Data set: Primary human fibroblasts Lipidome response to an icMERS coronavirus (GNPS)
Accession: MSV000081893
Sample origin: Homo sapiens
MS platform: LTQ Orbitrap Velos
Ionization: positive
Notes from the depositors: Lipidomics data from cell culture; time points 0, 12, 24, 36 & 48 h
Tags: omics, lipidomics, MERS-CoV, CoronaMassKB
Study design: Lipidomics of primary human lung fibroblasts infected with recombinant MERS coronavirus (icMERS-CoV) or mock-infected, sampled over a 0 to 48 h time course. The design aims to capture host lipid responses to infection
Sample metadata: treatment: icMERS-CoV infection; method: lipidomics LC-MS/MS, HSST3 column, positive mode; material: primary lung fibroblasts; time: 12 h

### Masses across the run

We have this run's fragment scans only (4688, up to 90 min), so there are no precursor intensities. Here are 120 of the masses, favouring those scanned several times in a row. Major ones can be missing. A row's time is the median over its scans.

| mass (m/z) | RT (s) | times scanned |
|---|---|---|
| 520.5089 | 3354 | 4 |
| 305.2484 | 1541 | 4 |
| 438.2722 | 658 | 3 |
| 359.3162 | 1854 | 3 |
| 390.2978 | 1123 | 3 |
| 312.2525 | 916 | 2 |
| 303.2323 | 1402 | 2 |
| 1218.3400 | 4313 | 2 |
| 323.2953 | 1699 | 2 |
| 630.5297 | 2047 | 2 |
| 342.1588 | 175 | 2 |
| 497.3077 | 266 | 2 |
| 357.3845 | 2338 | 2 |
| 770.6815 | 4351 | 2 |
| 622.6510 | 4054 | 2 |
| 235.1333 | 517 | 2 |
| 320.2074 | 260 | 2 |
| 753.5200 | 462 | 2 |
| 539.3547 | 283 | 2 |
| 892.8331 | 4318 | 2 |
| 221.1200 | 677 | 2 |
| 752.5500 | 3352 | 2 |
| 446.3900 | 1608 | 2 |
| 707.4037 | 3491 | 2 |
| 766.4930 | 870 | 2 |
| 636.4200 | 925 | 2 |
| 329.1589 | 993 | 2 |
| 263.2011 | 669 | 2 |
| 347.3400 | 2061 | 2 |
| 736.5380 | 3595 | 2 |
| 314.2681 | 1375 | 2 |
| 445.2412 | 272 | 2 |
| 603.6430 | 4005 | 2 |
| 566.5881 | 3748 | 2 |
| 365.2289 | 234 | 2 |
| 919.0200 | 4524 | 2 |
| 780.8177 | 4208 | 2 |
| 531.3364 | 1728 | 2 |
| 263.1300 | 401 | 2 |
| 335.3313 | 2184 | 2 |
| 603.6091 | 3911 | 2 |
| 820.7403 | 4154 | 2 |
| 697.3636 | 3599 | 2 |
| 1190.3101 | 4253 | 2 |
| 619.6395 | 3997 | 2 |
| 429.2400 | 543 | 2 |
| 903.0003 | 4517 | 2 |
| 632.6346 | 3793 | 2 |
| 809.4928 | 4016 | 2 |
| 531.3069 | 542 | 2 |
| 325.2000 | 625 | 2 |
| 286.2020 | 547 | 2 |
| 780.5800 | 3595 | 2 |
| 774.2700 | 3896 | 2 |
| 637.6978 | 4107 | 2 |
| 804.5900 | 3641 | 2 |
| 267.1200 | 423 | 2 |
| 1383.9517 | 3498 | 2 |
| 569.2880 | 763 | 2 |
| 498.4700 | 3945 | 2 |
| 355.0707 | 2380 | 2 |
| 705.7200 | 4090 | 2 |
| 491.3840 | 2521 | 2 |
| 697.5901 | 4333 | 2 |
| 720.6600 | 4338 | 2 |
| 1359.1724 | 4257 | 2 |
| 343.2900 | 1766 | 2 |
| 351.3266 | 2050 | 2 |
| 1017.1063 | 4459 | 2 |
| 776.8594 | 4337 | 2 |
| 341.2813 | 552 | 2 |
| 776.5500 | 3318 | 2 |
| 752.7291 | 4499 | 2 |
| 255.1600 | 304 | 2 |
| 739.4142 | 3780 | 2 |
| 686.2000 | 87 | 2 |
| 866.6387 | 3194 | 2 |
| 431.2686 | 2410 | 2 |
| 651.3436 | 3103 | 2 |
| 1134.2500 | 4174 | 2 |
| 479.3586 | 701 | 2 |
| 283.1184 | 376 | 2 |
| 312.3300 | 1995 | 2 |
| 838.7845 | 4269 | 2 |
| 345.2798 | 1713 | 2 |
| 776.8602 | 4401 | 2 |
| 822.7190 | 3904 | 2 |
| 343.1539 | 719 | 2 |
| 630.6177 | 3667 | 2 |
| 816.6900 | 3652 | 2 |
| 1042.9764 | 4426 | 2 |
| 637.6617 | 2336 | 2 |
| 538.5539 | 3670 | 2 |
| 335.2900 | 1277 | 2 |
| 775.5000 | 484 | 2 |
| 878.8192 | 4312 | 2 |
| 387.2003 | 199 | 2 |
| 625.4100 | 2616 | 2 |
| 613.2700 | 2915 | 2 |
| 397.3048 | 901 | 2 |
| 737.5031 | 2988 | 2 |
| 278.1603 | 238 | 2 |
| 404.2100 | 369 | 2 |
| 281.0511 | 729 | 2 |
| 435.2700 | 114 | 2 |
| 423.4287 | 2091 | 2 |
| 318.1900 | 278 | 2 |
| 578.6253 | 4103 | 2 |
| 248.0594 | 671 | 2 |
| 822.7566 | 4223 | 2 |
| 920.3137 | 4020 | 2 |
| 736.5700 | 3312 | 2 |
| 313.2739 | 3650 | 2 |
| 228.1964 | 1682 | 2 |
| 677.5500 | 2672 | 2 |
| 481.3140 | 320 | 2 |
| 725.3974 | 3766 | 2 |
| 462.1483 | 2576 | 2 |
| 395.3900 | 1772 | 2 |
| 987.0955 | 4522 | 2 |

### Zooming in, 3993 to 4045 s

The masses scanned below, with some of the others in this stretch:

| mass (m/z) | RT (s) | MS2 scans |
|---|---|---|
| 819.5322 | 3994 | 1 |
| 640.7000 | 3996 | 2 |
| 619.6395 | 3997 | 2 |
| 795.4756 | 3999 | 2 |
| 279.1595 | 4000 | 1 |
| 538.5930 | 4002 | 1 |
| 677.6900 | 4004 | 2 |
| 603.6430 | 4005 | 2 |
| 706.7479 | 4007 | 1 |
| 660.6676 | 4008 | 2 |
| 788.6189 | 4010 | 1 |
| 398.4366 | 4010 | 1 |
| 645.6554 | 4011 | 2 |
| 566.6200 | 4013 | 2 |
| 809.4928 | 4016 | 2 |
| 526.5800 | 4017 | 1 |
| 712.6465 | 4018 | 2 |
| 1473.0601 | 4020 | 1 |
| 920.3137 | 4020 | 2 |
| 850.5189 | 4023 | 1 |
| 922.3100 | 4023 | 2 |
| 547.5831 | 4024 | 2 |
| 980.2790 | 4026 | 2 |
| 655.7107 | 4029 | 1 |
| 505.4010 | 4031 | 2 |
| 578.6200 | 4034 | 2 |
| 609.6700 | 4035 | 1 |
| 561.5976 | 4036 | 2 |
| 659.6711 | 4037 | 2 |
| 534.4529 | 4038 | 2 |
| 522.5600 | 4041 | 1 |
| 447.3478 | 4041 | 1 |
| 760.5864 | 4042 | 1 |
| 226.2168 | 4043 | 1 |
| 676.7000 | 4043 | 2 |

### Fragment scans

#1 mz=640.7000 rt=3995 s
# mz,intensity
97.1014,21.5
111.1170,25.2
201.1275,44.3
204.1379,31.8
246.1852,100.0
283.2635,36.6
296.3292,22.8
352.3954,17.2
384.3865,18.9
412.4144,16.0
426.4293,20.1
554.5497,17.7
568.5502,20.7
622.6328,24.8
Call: Small ions: 111.1170 C8H15+, 97.1014 C7H13+.

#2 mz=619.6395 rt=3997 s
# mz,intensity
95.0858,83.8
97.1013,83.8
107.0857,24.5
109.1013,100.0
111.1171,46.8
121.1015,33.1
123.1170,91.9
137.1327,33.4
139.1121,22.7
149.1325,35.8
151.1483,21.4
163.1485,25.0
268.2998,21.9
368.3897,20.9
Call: Likely formula C42H82O2 ([M+H]+, ion C42H83O2+).
Peak assignments:
163.1485 = C12H19+
151.1483 = C11H19+
149.1325 = C11H17+
139.1121 = C9H15O+
137.1327 = C10H17+
123.1170 = C9H15+
121.1015 = C9H13+
111.1171 = C8H15+
109.1013 = C8H13+
107.0857 = C8H11+
97.1013 = C7H13+
95.0858 = C7H11+

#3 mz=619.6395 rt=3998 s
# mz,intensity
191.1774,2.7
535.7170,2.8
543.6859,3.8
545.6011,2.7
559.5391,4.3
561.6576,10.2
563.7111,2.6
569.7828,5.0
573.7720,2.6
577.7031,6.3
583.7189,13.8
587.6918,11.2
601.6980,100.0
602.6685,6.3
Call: Ion formula C42H83O2+; adduct and structure open. This scan alone may not settle the call. Some main peaks are unassigned, so the spectrum may be mixed.

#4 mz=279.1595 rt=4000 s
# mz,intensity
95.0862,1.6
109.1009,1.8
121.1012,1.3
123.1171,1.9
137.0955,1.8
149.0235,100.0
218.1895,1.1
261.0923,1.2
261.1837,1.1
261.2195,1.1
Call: Tentatively Dibutyl phthalate, CCCCOC(=O)c1ccccc1C(=O)OCCCC or a related isomer (C16H22O4, [M+H]+).
Peak assignments:
149.0235 = C8H5O3+

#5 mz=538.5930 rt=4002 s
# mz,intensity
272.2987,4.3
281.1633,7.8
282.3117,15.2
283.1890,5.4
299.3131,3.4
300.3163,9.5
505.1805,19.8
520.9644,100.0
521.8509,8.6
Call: Ion formula C36H76NO+; adduct and structure open. This scan alone may not settle the call.

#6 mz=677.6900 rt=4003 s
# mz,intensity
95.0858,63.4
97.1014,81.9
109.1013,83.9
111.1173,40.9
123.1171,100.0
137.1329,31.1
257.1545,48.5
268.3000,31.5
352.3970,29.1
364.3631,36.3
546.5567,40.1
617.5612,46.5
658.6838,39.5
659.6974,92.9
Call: Ion formula probably C44H89N2O2+. This scan alone may not settle the call.
Chance of each structure:
CCCCCCCCC=CCCCCCCCCOCCC(N)(CCCN)CCOCCCCCCCCC=CCCCCCCCC as [M+H]+, p=9%
CCCCCC=CCC=CCCCCCCCCCC(CCCCCCCCC(=O)OCC(CCC(C)C)C(C)C)CCCN(C)C as [M+NH4]+, p=3%
CCCCCC=CCC=CCCCCCCCCC(CCCCCCCCCCCCCCCCCC)OC(=O)CCCCN(C)C as [M+NH4]+, p=3%
CCCCCCCCC=CCCCCCCCCC(CCCCCCCCC=CCCCCCCCCC)OC(=O)CCCN(C)C as [M+NH4]+, p=3%
something else, p=82%
Peak assignments:
546.5567 = C37H72NO+
352.3970 = C24H50N+
268.3000 = C18H38N+
137.1329 = C10H17+
123.1171 = C9H15+
111.1173 = C8H15+
109.1013 = C8H13+
97.1014 = C7H13+
95.0858 = C7H11+

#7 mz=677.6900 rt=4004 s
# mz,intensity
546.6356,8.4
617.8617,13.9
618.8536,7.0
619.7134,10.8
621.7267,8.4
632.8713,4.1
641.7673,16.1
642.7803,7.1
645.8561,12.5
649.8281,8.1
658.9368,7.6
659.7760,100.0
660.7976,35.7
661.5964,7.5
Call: Ion formula probably C44H89N2O2+. This scan alone may not settle the call.

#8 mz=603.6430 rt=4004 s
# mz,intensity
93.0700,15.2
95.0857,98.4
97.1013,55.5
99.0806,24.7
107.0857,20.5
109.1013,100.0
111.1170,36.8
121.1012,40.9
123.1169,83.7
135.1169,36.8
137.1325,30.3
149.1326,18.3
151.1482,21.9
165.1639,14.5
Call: Candidate ion formulas, none certain: C42H83O+ 0.66. If right, neutral C42H82O, [M+H]+. If C42H83O+: assigned ions: 165.1639 C12H21+, 151.1482 C11H19+, 149.1326 C11H17+, 137.1325 C10H17+, 135.1169 C10H15+, 123.1169 C9H15+, 121.1012 C9H13+, 111.1170 C8H15+, 109.1013 C8H13+, 107.0857 C8H11+, 99.0806 C6H11O+, 97.1013 C7H13+, 95.0857 C7H11+, 93.0700 C7H9+.

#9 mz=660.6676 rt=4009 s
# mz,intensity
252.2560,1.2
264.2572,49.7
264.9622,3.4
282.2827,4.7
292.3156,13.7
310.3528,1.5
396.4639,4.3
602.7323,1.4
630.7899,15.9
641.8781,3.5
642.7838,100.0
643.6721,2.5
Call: Reads as inorganic or metal-containing ion.

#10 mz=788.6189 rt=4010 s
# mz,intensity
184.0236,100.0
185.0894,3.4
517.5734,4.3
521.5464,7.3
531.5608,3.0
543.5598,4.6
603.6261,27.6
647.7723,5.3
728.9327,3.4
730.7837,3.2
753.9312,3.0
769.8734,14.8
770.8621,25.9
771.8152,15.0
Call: A weak lead: PC 36:1, C44H86NO8P, [M+H]+. This scan alone may not settle the call.
Peak assignments:
517.5734 = C37H73+
184.0236 = C7H6NO5+

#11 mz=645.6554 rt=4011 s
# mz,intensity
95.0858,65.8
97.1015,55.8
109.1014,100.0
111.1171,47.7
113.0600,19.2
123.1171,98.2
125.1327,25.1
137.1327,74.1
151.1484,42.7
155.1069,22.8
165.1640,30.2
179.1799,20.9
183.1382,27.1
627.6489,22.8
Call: Ion formula probably C44H85O2+.
Peak assignments:
627.6489 = C44H83O+ loss of H2O
183.1382 = C11H19O2+
179.1799 = C13H23+
165.1640 = C12H21+
155.1069 = C9H15O2+
151.1484 = C11H19+
137.1327 = C10H17+
125.1327 = C9H17+
123.1171 = C9H15+
113.0600 = C6H9O2+
111.1171 = C8H15+
109.1014 = C8H13+
97.1015 = C7H13+
95.0858 = C7H11+

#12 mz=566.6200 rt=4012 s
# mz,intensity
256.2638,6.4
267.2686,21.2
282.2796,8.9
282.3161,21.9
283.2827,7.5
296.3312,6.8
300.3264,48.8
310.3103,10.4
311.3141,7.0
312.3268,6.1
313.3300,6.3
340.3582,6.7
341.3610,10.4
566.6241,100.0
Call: Candidate ion formulas, none certain: C38H80NO+ 0.17.

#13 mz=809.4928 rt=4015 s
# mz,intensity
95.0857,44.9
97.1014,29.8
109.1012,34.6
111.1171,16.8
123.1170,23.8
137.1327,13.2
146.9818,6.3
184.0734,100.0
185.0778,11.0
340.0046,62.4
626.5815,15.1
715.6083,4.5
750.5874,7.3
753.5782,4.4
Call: Small ions: 137.1327 C10H17+, 111.1171 C8H15+, 97.1014 C7H13+, 95.0857 C7H11+.

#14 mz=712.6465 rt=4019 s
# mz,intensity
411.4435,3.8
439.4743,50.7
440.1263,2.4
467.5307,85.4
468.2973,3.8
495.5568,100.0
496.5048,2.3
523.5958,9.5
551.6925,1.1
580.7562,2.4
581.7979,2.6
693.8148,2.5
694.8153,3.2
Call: Ion formula C43H86NO6+; adduct and structure open. This scan alone may not settle the call.

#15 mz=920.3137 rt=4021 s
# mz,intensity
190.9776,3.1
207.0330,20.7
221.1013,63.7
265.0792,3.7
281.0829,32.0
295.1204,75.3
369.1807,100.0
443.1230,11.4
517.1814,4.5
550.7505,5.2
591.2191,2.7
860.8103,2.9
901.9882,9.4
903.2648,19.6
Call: Reads as siloxane background ion. This scan alone may not settle the call.

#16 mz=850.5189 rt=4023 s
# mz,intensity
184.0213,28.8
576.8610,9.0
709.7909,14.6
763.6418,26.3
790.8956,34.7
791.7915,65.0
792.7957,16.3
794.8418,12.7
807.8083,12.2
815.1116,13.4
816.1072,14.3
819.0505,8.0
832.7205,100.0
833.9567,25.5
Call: Ion formula probably C46H77NO11P+. This scan alone may not settle the call.

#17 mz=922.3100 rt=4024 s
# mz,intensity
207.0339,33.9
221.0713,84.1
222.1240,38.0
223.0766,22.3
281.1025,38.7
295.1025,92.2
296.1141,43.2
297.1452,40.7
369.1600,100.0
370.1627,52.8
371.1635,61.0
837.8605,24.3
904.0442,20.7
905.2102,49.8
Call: Reads as siloxane background ion. This scan alone may not settle the call.

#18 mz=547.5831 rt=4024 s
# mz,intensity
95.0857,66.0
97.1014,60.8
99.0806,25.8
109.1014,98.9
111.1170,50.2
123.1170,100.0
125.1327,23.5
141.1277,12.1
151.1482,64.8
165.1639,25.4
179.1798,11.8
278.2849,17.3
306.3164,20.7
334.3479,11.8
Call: Small ions: 125.1327 C9H17+, 111.1170 C8H15+, 109.1014 C8H13+, 97.1014 C7H13+, 95.0857 C7H11+. Candidate ion formulas, none certain: C38H75O+ 0.33.

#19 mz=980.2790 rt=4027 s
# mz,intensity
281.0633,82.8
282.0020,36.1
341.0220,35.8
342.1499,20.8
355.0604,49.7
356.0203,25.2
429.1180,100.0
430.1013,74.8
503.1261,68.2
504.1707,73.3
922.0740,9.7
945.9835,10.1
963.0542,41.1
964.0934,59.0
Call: Reads as siloxane background ion. This scan alone may not settle the call.

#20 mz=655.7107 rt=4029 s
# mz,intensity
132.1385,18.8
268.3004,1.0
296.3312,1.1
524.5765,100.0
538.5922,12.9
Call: Reads as inorganic or metal-containing ion.

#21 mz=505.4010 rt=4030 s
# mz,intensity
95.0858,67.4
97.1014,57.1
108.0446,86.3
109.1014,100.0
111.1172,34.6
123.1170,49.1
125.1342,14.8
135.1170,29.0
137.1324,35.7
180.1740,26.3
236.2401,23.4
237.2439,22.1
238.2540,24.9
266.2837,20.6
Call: Small ions: 125.1342 C9H17+, 123.1170 C9H15+, 111.1172 C8H15+, 109.1014 C8H13+, 97.1014 C7H13+, 95.0858 C7H11+. Candidate ion formulas, none certain: C30H53N2O4+ 0.45.

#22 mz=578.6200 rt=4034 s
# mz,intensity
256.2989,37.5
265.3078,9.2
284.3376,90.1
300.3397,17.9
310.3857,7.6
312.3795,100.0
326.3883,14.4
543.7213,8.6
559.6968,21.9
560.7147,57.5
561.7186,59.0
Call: Ion formula probably C39H80NO+. This scan alone may not settle the call.

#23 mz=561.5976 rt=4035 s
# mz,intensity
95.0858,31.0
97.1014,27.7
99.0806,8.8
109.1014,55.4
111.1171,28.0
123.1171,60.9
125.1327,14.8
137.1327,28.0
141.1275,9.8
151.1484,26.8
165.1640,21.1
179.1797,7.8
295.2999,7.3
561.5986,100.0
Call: Ion formula probably C39H77O+.
Chance of each structure for C39H76O [M+H]+:
nonatriacont-30-en-2-one, CCCCCCCCC=CCCCCCCCCCCCCCCCCCCCCCCCCCCCC(C)=O, p=35%
something else, p=65%
Peak assignments:
561.5986 = precursor
295.2999 = C20H39O+
179.1797 = C13H23+
165.1640 = C12H21+
151.1484 = C11H19+
141.1275 = C9H17O+
137.1327 = C10H17+
125.1327 = C9H17+
123.1171 = C9H15+
111.1171 = C8H15+
109.1014 = C8H13+
99.0806 = C6H11O+
97.1014 = C7H13+
95.0858 = C7H11+

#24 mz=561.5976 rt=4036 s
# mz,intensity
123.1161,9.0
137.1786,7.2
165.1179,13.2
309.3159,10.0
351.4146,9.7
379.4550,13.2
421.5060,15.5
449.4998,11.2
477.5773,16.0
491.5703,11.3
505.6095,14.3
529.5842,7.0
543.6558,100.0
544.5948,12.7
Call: Ion formula probably C39H77O+. This ion alone may not settle the call.

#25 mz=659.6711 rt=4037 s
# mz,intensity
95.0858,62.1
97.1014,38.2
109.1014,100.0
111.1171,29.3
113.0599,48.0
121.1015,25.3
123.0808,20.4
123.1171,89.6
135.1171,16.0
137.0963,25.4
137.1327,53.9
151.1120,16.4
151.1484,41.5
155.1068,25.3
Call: Candidate ion formulas, none certain: C45H87O2+ 0.70. If C45H87O2+: peaks explained: 155.1068 C9H15O2+, 151.1484 C11H19+, 151.1120 C10H15O+, 137.1327 C10H17+, 137.0963 C9H13O+, 135.1171 C10H15+, 123.1171 C9H15+, 123.0808 C8H11O+, 121.1015 C9H13+, 113.0599 C6H9O2+, 111.1171 C8H15+, 109.1014 C8H13+, 97.1014 C7H13+, 95.0858 C7H11+.

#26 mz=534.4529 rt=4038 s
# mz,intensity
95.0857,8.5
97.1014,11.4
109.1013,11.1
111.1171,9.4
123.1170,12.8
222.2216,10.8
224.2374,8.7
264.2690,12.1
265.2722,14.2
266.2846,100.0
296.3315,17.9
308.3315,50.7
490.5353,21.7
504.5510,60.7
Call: Small ions: 123.1170 C9H15+, 111.1171 C8H15+, 97.1014 C7H13+, 95.0857 C7H11+.

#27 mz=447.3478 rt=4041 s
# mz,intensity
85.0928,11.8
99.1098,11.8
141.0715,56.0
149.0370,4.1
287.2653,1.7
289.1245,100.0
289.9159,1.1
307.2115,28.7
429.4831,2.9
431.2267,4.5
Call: Ion formula probably C28H47O4+. This scan alone may not settle the call. Some main peaks are unassigned, so the spectrum may be mixed.

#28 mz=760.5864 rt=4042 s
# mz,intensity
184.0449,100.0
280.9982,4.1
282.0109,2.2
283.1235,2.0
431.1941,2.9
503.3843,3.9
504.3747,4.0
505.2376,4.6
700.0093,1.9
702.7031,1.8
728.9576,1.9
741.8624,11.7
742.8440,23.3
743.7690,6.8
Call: Ion formula probably C42H83NO8P+.

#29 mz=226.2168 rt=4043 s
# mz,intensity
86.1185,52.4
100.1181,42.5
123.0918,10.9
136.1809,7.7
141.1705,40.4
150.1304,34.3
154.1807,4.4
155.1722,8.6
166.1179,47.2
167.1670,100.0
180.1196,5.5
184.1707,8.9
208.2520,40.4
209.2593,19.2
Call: Ion formula probably C14H28NO+. This scan alone may not settle the call. Some main peaks are unassigned, so the spectrum may be mixed.

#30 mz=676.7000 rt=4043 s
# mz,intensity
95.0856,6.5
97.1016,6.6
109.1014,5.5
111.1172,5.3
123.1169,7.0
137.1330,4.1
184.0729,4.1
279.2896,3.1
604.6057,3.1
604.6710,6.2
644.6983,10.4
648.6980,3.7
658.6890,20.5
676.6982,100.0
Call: Neutral losses: H2O to 658.6890. Small ions: 137.1330 C10H17+, 111.1172 C8H15+, 109.1014 C8H13+, 97.1016 C7H13+.

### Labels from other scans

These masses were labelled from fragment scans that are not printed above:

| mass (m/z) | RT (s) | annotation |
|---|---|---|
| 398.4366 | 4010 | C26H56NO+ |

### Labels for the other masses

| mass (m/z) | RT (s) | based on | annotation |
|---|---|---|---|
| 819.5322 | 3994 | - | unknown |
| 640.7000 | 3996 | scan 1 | unknown |
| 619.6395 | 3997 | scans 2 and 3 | probably C42H82O2 [M+H]+ |
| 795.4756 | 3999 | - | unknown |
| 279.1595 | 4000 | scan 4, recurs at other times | tentatively Dibutyl phthalate or an isomer, C16H22O4 [M+H]+, usually a lab contaminant (perhaps background, or a peak's tail) |
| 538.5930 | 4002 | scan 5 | probably C36H76NO+ |
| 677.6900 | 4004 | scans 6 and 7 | tentatively C44H89N2O2+ |
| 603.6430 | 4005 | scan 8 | unknown |
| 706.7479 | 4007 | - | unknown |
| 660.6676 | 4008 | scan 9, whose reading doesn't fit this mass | unknown |
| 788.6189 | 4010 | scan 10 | tentatively PC 36:1, C44H86NO8P [M+H]+ |
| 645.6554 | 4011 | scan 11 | tentatively C44H85O2+ |
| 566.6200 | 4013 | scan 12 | unknown |
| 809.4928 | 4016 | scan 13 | unknown |
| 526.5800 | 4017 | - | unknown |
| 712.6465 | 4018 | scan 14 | probably C43H86NO6+ |
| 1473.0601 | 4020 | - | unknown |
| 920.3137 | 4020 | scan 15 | probably a siloxane background ion |
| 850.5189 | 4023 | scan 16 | tentatively C46H77NO11P+ |
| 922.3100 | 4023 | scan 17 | probably a siloxane background ion |
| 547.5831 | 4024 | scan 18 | unknown |
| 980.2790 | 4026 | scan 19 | probably a siloxane background ion |
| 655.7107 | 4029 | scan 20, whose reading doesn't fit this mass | unknown |
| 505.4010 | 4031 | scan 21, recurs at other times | unknown (perhaps background, or a peak's tail) |
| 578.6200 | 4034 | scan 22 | tentatively C39H80NO+ |
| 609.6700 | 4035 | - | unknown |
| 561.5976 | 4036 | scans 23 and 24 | tentatively C39H77O+ |
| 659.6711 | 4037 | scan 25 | unknown |
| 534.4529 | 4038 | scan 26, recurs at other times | unknown (perhaps background, or a peak's tail) |
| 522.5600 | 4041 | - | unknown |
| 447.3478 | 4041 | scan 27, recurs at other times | tentatively C28H47O4+ (the spectrum may be mixed) (perhaps background, or a peak's tail) |
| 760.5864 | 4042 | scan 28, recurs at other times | tentatively C42H83NO8P+ (perhaps background, or a peak's tail) |
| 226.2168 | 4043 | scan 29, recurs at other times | tentatively C14H28NO+ (the spectrum may be mixed) (perhaps background, or a peak's tail) |
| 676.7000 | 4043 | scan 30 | unknown |